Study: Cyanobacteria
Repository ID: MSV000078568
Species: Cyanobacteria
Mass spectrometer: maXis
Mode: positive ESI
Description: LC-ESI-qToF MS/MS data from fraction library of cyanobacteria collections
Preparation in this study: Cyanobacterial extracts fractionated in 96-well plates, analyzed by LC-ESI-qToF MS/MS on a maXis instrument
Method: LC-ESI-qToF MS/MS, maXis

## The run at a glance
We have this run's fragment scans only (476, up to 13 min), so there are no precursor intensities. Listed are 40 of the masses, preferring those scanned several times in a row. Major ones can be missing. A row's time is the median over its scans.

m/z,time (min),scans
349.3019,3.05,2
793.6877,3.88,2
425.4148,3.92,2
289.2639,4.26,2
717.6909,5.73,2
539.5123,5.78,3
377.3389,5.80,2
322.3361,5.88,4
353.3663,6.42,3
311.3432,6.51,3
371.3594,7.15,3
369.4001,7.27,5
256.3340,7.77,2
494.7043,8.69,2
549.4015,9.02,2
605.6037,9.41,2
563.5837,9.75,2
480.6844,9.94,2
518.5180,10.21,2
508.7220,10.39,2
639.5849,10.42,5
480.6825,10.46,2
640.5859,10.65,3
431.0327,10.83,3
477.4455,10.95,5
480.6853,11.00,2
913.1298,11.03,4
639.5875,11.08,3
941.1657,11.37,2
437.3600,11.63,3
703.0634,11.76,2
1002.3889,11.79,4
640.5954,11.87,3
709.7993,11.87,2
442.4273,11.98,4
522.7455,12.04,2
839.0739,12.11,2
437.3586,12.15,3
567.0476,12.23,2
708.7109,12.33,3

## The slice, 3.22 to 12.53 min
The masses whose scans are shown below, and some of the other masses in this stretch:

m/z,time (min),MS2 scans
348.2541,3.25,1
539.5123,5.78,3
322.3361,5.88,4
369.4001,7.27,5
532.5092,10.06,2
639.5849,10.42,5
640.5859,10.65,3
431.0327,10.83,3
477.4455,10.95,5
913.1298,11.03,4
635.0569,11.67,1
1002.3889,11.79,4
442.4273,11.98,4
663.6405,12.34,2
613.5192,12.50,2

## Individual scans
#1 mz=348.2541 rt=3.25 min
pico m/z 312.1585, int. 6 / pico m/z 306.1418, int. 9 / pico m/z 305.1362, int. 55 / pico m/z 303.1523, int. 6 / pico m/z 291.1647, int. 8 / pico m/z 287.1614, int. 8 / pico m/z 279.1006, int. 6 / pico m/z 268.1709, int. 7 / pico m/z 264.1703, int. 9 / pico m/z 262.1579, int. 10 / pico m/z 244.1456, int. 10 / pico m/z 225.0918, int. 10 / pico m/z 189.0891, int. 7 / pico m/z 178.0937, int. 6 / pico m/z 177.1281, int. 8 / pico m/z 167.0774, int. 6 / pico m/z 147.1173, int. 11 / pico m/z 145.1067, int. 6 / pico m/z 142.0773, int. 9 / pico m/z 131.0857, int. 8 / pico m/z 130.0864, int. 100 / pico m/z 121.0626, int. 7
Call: Tentative composition C21H34NO3+.
Annotated peaks: 268.1709: C18H22NO+ | 189.0891: C12H13O2+ | 177.1281: C12H17O+ | 147.1173: C11H15+ | 131.0857: C10H11+ | 130.0864: C6H12NO2+

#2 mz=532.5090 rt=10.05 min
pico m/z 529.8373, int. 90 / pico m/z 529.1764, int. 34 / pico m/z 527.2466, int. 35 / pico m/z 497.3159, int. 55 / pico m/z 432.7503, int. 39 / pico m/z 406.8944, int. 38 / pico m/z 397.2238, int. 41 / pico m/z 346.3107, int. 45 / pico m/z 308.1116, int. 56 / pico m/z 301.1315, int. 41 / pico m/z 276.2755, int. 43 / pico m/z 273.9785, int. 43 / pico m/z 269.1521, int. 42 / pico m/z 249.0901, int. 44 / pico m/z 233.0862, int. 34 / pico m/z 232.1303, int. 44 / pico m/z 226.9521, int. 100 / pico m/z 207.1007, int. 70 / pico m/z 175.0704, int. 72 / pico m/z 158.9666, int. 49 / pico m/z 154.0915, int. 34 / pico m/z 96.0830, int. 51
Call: Tentative composition C35H66NO2+. Another ion of the same compound would help confirm this.

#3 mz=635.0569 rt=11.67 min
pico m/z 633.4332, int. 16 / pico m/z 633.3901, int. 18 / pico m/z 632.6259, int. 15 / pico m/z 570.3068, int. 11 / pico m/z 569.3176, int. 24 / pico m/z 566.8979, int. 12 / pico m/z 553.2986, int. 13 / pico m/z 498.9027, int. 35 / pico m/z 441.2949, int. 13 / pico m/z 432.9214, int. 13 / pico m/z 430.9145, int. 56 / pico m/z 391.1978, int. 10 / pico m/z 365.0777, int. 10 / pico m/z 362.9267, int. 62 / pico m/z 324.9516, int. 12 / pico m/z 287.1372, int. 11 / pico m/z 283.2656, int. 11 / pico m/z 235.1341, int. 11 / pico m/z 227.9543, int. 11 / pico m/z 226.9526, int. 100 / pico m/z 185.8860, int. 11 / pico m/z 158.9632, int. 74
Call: Likely inorganic or metal-containing ion. A better scan would help confirm this.

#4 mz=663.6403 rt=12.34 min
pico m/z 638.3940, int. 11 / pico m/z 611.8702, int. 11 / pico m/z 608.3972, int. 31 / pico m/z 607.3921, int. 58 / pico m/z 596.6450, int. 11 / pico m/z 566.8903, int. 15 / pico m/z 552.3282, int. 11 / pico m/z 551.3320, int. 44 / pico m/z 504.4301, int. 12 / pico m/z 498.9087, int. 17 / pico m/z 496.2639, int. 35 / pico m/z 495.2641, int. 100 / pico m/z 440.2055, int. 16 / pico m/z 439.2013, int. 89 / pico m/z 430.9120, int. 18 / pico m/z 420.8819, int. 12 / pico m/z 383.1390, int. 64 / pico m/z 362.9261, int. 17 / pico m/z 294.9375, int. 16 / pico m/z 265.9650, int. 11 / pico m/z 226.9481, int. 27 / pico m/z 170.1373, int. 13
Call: Tentative composition C42H83N2O3+. Another ion of the same compound would help confirm this. Much of the strong signal is not assigned to this ion.

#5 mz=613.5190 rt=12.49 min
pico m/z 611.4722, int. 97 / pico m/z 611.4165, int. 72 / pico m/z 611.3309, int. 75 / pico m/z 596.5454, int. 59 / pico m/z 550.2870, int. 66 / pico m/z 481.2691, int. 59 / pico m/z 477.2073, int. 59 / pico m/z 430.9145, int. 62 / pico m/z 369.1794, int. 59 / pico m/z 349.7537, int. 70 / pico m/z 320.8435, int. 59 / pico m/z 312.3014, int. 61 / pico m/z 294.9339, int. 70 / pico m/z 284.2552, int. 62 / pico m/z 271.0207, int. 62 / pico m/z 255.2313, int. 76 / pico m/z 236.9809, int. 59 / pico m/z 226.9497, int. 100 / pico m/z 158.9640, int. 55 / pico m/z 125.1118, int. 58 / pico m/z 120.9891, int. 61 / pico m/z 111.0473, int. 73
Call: Tentative composition C40H69O4+.

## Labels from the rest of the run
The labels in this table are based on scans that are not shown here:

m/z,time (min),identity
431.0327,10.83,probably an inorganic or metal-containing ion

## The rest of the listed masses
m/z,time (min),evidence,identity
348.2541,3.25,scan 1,tentatively C21H34NO3+
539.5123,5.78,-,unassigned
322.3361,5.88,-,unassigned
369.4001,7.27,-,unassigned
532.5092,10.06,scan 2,tentatively C35H66NO2+
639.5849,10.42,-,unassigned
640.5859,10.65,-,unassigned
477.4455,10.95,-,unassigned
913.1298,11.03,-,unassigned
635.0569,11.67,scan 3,probably an inorganic or metal-containing ion
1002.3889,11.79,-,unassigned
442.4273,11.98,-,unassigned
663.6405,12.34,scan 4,tentatively C42H83N2O3+ (the spectrum may be mixed)
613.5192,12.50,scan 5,tentatively C40H69O4+